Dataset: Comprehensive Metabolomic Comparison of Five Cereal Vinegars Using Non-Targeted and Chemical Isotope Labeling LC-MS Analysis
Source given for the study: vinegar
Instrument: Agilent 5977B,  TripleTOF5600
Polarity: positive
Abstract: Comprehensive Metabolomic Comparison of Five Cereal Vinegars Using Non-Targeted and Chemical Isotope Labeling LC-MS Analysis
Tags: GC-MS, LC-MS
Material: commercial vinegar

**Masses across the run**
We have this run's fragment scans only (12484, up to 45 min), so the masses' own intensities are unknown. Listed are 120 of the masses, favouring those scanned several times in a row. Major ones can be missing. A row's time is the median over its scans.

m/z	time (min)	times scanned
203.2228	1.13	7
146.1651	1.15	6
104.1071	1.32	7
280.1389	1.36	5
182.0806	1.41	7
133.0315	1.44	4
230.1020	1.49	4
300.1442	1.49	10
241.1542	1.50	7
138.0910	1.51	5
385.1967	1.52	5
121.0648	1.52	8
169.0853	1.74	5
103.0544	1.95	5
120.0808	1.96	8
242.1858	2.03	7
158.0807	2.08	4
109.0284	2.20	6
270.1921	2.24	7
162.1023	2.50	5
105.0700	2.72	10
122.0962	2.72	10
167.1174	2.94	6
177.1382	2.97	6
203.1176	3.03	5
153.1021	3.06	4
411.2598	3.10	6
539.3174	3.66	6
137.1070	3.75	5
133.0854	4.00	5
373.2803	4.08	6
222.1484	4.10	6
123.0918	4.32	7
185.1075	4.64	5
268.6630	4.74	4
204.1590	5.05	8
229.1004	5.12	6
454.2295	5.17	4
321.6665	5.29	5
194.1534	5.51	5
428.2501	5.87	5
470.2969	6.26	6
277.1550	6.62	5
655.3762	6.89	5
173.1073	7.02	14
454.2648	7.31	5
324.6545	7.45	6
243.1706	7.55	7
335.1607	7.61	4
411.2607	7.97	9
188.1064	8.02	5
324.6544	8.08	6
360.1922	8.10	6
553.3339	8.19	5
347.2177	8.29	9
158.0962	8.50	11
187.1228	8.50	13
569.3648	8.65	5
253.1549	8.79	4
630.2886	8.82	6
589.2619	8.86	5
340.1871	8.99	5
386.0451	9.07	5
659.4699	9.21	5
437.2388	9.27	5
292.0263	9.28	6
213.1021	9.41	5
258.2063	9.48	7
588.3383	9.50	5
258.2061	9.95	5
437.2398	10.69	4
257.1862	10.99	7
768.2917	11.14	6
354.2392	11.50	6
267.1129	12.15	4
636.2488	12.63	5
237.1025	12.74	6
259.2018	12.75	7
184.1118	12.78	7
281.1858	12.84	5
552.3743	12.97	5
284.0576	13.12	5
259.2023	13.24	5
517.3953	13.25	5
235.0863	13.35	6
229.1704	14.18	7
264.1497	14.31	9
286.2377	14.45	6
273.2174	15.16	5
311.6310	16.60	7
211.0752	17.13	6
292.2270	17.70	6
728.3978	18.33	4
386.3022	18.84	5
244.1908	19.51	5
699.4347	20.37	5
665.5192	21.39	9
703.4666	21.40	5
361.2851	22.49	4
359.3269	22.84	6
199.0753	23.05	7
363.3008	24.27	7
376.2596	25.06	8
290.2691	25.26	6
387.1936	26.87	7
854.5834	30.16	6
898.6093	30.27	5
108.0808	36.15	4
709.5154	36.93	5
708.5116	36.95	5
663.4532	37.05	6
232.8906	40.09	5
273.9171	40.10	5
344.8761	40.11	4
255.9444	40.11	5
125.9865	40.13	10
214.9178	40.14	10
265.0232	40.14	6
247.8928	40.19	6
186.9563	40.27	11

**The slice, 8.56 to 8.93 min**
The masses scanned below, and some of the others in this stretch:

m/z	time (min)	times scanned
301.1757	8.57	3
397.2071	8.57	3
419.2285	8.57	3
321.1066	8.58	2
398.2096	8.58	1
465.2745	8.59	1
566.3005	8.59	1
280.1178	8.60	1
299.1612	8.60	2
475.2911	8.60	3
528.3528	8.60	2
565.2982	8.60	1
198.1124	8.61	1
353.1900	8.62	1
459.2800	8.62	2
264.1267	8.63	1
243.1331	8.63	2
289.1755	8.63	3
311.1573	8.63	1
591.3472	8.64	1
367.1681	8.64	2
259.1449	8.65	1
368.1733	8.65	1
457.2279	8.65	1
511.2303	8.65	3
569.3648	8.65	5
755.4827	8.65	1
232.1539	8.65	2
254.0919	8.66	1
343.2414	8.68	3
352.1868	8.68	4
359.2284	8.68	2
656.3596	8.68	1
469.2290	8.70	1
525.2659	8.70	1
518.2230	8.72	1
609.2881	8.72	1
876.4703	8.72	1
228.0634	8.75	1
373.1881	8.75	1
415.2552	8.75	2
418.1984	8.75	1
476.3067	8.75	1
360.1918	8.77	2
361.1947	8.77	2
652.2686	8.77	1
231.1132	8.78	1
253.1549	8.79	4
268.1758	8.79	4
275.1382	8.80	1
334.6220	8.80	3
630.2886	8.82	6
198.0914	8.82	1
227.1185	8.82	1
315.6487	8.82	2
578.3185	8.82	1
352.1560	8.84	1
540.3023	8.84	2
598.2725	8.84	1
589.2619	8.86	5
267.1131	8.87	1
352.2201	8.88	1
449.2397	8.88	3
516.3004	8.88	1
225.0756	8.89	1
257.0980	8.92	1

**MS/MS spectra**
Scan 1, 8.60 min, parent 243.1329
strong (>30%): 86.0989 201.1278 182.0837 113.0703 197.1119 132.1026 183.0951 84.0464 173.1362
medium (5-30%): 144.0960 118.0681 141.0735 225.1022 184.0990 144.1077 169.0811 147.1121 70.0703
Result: The ion is C11H19N2O4+. This scan alone may not settle the call. Much of the strong signal is not assigned to this ion.

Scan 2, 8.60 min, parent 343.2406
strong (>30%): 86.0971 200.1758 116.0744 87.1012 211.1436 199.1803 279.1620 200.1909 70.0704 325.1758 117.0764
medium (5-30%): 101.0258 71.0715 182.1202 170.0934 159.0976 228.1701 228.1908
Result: Fragments with one fitting formula: 86.0971 C5H12N+. Formula: undetermined. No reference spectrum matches.

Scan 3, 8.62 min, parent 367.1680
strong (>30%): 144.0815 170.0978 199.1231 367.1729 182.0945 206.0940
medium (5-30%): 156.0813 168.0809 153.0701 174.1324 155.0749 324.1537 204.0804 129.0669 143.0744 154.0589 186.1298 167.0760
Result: Fragments with one fitting formula: 156.0813 C11H10N+, 144.0815 C10H10N+. Formula: undetermined. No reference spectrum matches.

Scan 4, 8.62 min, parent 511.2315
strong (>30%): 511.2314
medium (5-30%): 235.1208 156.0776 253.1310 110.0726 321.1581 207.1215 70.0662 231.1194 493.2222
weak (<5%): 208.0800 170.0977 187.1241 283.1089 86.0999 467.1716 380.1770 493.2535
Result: Mass differences fit H2O to 493.2222, C12H20O10 to 187.1241. Fragments with one fitting formula: 170.0977 C12H12N+, 70.0662 C4H8N+. Formula: undetermined. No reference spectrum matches.

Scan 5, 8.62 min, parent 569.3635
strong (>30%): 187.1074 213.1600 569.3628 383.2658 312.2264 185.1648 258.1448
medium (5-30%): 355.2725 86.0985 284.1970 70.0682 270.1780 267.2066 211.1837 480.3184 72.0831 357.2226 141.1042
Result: C27H49N6O7+; most likely C27H48N6O7 as [M+H]+. No structure assigned. Class: Polypeptides.
Annotated peaks:
- 185.1648 C10H21N2O+
- 187.1074 C8H15N2O3+
- 213.1600 C11H21N2O2+
- 258.1448 C11H20N3O4+
- 267.2066 C15H27N2O2+
- 270.1780 C8H24N5O5+
- 284.1970 C14H26N3O3+
- 357.2226 C15H29N6O4+
- 383.2658 C19H35N4O4+ (C8H14N2O3 lost)
- 480.3184 C24H42N5O5+ (C3H7NO2 lost)
- 569.3628 precursor

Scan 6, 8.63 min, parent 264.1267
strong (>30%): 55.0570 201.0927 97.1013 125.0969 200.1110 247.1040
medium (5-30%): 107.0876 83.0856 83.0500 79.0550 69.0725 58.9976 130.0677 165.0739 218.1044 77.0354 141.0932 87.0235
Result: Mass differences fit CH2O2 + H2O to 200.1110. Fragments with one fitting formula: 125.0969 C8H13O+, 97.1013 C7H13+, 83.0856 C6H11+, 83.0500 C5H7O+, 79.0550 C6H7+. Formula: undetermined. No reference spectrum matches.

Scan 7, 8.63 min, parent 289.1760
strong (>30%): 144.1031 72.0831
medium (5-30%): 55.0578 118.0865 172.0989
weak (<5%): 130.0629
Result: C13H25N2O5+; most likely C13H24N2O5 as [M+H]+. No structure assigned. Class: Carboxylic acids and derivatives.
Annotated peaks:
- 118.0865 C5H12NO2+ (C8H13NO3 lost)
- 144.1031 C7H14NO2+ (C6H11NO3 lost)

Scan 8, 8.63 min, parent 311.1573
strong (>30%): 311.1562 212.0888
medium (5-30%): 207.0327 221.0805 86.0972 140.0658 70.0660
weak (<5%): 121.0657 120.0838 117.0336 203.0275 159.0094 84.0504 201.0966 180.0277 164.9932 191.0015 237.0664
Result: Appears at about the same time as scan 7, and the two masses fit one molecule, C13H24N2O5, as [M+H]+ there and [M+Na]+ here. That would make the ion C13H24N2NaO5+.
Annotated peaks:
- 70.0660 C4H8N+
- 86.0972 C5H12N+
- 117.0336 C8H5O+
- 121.0657 C8H9O+
- 212.0888 C8H15NNaO4+ (C5H9NO lost)
- 311.1562 precursor

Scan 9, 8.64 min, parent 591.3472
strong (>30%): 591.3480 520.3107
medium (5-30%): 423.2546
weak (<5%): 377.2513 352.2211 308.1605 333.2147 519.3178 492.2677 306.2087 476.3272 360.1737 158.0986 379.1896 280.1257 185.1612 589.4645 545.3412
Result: Comes out with scan 5, and the two masses fit one molecule, C27H48N6O7, as [M+H]+ there and [M+Na]+ here. The ion is then C27H48N6NaO7+.

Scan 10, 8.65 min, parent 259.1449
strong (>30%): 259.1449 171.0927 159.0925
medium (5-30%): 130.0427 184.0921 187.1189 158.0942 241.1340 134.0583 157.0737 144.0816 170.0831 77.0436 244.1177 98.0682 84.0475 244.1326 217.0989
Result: Ion formula probably C15H19N2O2+.

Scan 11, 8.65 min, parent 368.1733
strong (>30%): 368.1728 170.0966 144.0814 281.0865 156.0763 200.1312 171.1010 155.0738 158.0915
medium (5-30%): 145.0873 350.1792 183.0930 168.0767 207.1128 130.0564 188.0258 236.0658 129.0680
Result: Fragments with one fitting formula: 170.0966 C12H12N+, 144.0814 C10H10N+. Formula: undetermined. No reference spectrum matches.

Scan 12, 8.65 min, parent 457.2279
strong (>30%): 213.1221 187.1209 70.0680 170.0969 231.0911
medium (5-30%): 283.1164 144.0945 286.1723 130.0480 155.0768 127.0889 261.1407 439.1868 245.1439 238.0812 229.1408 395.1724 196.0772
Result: Fragments with one fitting formula: 170.0969 C12H12N+. Formula: undetermined. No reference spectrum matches.

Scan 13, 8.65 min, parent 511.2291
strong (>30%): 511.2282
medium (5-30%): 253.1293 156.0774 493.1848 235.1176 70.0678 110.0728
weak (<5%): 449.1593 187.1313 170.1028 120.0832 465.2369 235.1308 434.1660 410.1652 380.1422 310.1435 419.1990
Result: Ion formula probably C25H31N6O6+.
Annotated peaks:
- 156.0774 C6H10N3O2+
- 170.1028 C6H12N5O+
- 235.1308 C10H15N6O+
- 253.1293 C11H17N4O3+
- 310.1435 C19H20NO3+
- 380.1422 C24H18N3O2+
- 449.1593 C22H21N6O5+
- 511.2282 precursor
Structure candidates for C25H30N6O6 [M+H]+, most likely first:
- C=C(NC(C)=O)C(=O)NC(Cc1ccccc1)C(=O)N1CCCC1C(=O)NC(Cc1cnc[nH]1)C(=O)O (in silico) (0.11)
- none of these (0.89)

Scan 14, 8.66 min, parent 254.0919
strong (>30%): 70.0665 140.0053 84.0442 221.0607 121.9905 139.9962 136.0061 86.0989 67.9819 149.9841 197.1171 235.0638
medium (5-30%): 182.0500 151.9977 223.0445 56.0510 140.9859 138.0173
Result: Fragments with one fitting formula: 84.0442 C4H6NO+. Formula: undetermined. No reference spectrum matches.

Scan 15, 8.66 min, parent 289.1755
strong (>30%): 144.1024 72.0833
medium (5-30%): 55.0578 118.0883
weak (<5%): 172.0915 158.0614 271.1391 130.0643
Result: The ion is C13H25N2O5+. Another ion of the same compound would help confirm this. Much of the strong signal is not assigned to this ion.

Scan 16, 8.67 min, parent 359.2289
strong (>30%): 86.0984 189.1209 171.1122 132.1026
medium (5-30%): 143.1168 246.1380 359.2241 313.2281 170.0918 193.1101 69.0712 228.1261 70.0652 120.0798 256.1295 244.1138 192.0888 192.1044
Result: Ion formula probably C16H31N4O5+.

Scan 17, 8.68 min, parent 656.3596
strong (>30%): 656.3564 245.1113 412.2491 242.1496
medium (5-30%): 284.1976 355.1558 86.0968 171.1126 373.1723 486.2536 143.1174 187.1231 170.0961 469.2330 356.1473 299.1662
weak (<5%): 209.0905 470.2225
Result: Fragments with one fitting formula: 170.0961 C12H12N+, 86.0968 C5H12N+. Formula: undetermined. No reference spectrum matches.

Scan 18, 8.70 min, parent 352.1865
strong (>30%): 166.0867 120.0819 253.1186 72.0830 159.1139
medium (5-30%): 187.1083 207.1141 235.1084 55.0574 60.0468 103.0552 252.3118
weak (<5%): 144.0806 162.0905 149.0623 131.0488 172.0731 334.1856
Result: The ion is C17H26N3O5+.
Annotated peaks:
- 103.0552 C8H7+
- 120.0819 C8H10N+
- 144.0806 C10H10N+
- 159.1139 C7H15N2O2+ (C10H11NO3 lost)
- 162.0905 C10H12NO+ (C7H14N2O4 lost)
- 166.0867 C9H12NO2+ (C8H14N2O3 lost)
- 187.1083 C8H15N2O3+ (C9H11NO2 lost)
- 207.1141 C11H15N2O2+ (C6H11NO3 lost)
- 235.1084 C12H15N2O3+ (C5H11NO2 lost)
- 253.1186 C12H17N2O4+ (C5H9NO lost)

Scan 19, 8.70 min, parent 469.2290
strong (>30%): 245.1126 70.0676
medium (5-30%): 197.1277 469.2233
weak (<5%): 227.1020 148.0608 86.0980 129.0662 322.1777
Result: The ion is C21H33N4O8+.
Annotated peaks:
- 148.0608 C5H10NO4+
- 197.1277 C10H17N2O2+
- 227.1020 C10H15N2O4+
- 245.1126 C10H17N2O5+

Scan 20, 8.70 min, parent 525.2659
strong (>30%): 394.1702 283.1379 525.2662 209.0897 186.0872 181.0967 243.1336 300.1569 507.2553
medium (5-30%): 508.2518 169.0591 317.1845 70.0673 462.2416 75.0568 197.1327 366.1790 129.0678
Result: C23H37N6O8+; most likely C23H36N6O8 as [M+H]+. No structure assigned.
Annotated peaks:
- 181.0967 C9H13N2O2+
- 186.0872 C7H12N3O3+
- 197.1327 C15H17+
- 394.1702 C17H24N5O6+ (C6H13NO2 lost)
- 462.2416 C18H34N6O8+•
- 507.2553 C23H35N6O7+ (H2O lost)
- 525.2662 precursor

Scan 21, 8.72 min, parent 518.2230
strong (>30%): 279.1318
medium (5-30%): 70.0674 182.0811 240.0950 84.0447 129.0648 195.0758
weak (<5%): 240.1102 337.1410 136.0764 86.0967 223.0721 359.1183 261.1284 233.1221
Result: C24H32N5O8+; most likely C24H31N5O8 as [M+H]+. No structure assigned.
Annotated peaks:
- 84.0447 C4H6NO+
- 182.0811 C9H12NO3+
- 195.0758 C9H11N2O3+
- 240.0950 C5H14N5O6+
- 240.1102 C9H14N5O3+
Structure candidates for C24H31N5O8 [M+H]+, most likely first:
- NC(=O)CCC(NC(=O)C1CCC(=O)N1)C(=O)N1CCCC1C(=O)NC(Cc1ccc(O)cc1)C(=O)O (in silico) (0.17)
- none of these (0.83)

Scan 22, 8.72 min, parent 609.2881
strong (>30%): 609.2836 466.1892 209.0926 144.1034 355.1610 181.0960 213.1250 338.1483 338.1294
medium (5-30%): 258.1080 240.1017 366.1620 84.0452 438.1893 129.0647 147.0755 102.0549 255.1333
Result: Fragments with one fitting formula: 147.0755 C5H11N2O3+, 102.0549 C4H8NO2+, 84.0452 C4H6NO+. Formula: undetermined. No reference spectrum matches.

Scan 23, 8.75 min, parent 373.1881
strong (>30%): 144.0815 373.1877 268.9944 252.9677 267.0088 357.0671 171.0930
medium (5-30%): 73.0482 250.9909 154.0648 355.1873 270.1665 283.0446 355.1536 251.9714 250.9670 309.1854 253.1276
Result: Fragments with one fitting formula: 144.0815 C10H10N+. Formula: undetermined. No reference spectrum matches.

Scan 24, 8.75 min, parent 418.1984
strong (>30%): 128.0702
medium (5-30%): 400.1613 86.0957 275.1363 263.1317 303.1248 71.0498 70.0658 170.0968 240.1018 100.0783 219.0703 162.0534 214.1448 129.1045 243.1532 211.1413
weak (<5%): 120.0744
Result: Ion formula probably C21H28N3O6+.
Annotated peaks:
- 70.0658 C4H8N+
- 71.0498 C4H7O+
- 86.0957 C5H12N+
- 128.0702 C6H10NO2+
- 170.0968 C12H12N+
- 214.1448 C11H20NO3+
- 240.1018 C15H14NO2+ (C6H14N2O4 lost)
- 263.1317 C18H17NO+•
- 400.1613 C21H24N2O6+•
Structure candidates for C21H27N3O6 [M+H]+, most likely first:
- O=C(O)CN1CCCC1C(=O)NC(Cc1ccccc1)C(=O)N1CCCC1C(=O)O (0.31)
- none of these (0.69)

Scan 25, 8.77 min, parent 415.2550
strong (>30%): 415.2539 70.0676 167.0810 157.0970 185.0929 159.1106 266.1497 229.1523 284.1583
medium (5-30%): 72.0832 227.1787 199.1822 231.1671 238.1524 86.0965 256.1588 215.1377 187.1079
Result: Ion formula probably C19H35N4O6+.
Annotated peaks:
- 86.0965 C5H12N+
- 157.0970 C7H13N2O2+
- 167.0810 C8H11N2O2+
- 185.0929 C8H13N2O3+
- 187.1079 C8H15N2O3+
- 215.1377 C10H19N2O3+
- 227.1787 C17H23+
- 256.1588 C16H20N2O+•
- 266.1497 C13H20N3O3+ (C6H15NO3 lost)
- 415.2539 precursor
Structure candidates for C19H34N4O6 [M+H]+, most likely first:
- CCC(C)C(NC(=O)C1CCCN1C(=O)C(NC(=O)C(N)CO)C(C)C)C(=O)O (0.15)
- none of these (0.85)

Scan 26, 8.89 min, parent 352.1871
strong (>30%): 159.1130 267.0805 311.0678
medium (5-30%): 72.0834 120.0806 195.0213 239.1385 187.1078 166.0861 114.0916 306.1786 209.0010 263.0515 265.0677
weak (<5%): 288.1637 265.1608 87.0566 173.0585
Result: C17H26N3O5+; most likely C17H25N3O5 as [M+H]+. No structure assigned. Class: Polypeptides.
Annotated peaks:
- 114.0916 C6H12NO+
- 120.0806 C8H10N+
- 159.1130 C7H15N2O2+ (C10H11NO3 lost)
- 166.0861 C9H12NO2+ (C8H14N2O3 lost)
- 187.1078 C8H15N2O3+ (C9H11NO2 lost)
- 239.1385 C12H19N2O3+ (C5H7NO2 lost)
Structure candidates for C17H25N3O5 [M+H]+, most likely first:
- Ser-Val-Phe, CC(C)C(NC(=O)C(N)CO)C(=O)NC(Cc1ccccc1)C(=O)O (0.46)
- none of these (0.54)

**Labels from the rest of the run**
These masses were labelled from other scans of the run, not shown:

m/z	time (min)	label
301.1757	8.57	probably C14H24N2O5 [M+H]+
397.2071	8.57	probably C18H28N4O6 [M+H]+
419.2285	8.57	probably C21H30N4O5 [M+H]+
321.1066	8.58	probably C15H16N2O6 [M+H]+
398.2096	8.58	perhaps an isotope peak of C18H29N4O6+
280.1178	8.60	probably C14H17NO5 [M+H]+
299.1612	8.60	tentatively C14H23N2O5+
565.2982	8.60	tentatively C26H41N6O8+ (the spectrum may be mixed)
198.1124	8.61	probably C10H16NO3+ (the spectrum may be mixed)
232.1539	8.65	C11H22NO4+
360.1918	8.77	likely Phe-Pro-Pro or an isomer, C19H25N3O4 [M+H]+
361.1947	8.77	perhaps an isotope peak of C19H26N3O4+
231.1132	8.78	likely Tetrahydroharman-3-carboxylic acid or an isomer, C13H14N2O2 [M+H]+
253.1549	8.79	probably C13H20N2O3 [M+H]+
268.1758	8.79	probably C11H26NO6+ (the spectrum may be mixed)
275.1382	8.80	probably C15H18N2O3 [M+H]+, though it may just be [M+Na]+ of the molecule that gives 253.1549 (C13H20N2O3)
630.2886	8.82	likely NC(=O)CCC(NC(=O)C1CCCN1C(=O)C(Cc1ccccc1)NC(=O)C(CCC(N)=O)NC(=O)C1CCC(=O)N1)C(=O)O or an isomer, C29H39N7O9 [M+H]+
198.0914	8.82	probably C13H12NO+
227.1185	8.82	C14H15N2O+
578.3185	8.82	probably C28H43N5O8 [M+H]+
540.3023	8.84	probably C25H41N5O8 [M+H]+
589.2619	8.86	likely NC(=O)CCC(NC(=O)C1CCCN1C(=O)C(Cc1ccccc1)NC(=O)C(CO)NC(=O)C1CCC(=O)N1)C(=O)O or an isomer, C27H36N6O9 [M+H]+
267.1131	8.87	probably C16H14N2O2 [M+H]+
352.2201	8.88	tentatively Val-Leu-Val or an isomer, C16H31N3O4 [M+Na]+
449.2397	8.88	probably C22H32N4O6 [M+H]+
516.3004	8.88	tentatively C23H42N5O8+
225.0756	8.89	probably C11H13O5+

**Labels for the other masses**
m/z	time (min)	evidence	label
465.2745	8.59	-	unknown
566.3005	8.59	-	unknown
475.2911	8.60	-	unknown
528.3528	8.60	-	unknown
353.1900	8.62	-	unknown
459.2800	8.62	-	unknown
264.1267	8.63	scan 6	unknown
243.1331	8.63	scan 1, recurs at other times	probably C11H19N2O4+ (the spectrum may be mixed) (perhaps background, or a peak's tail)
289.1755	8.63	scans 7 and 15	probably C13H24N2O5 [M+H]+
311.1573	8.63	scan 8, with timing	probably [M+Na]+ of the molecule that gives 289.1755 (C13H24N2O5)
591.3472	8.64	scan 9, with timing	probably [M+Na]+ of the molecule that gives 569.3648 (C27H48N6O7)
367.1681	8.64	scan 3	unknown
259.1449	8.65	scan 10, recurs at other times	tentatively C15H19N2O2+ (perhaps background, or a peak's tail)
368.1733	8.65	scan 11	unknown
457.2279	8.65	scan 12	unknown
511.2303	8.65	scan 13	tentatively C25H31N6O6+
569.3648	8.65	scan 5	probably C27H48N6O7 [M+H]+
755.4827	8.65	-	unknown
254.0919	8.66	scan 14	unknown
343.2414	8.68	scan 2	unknown
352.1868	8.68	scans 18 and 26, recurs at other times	probably C17H25N3O5 [M+H]+ (perhaps background, or a peak's tail)
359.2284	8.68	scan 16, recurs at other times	tentatively C16H31N4O5+ (perhaps background, or a peak's tail)
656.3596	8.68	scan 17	unknown
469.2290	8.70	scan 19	C21H33N4O8+
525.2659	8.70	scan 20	probably C23H36N6O8 [M+H]+
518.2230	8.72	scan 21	probably C24H31N5O8 [M+H]+
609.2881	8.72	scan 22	unknown
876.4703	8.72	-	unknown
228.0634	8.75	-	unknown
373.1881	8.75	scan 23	unknown
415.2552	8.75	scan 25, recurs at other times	tentatively C19H35N4O6+ (perhaps background, or a peak's tail)
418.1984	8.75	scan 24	tentatively C21H28N3O6+
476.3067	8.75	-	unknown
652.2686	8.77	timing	probably [M+Na]+ of the molecule that gives 630.2886 (C29H39N7O9)
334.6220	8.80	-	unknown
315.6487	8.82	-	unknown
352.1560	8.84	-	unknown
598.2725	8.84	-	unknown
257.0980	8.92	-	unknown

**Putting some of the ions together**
- At 8.63 min, 2 masses probably come from one molecule, C13H24N2O5: 289.1755 [M+H]+ and 311.1573 [M+Na]+.
- At 8.65 min, 2 masses probably come from one molecule, C27H48N6O7: 569.3648 [M+H]+ and 591.3472 [M+Na]+.
- At 8.82 min, 2 masses probably come from one molecule, likely NC(=O)CCC(NC(=O)C1CCCN1C(=O)C(Cc1ccccc1)NC(=O)C(CCC(N)=O)NC(=O)C1CCC(=O)N1)C(=O)O or an isomer (C29H39N7O9): 630.2886 [M+H]+ and 652.2686 [M+Na]+.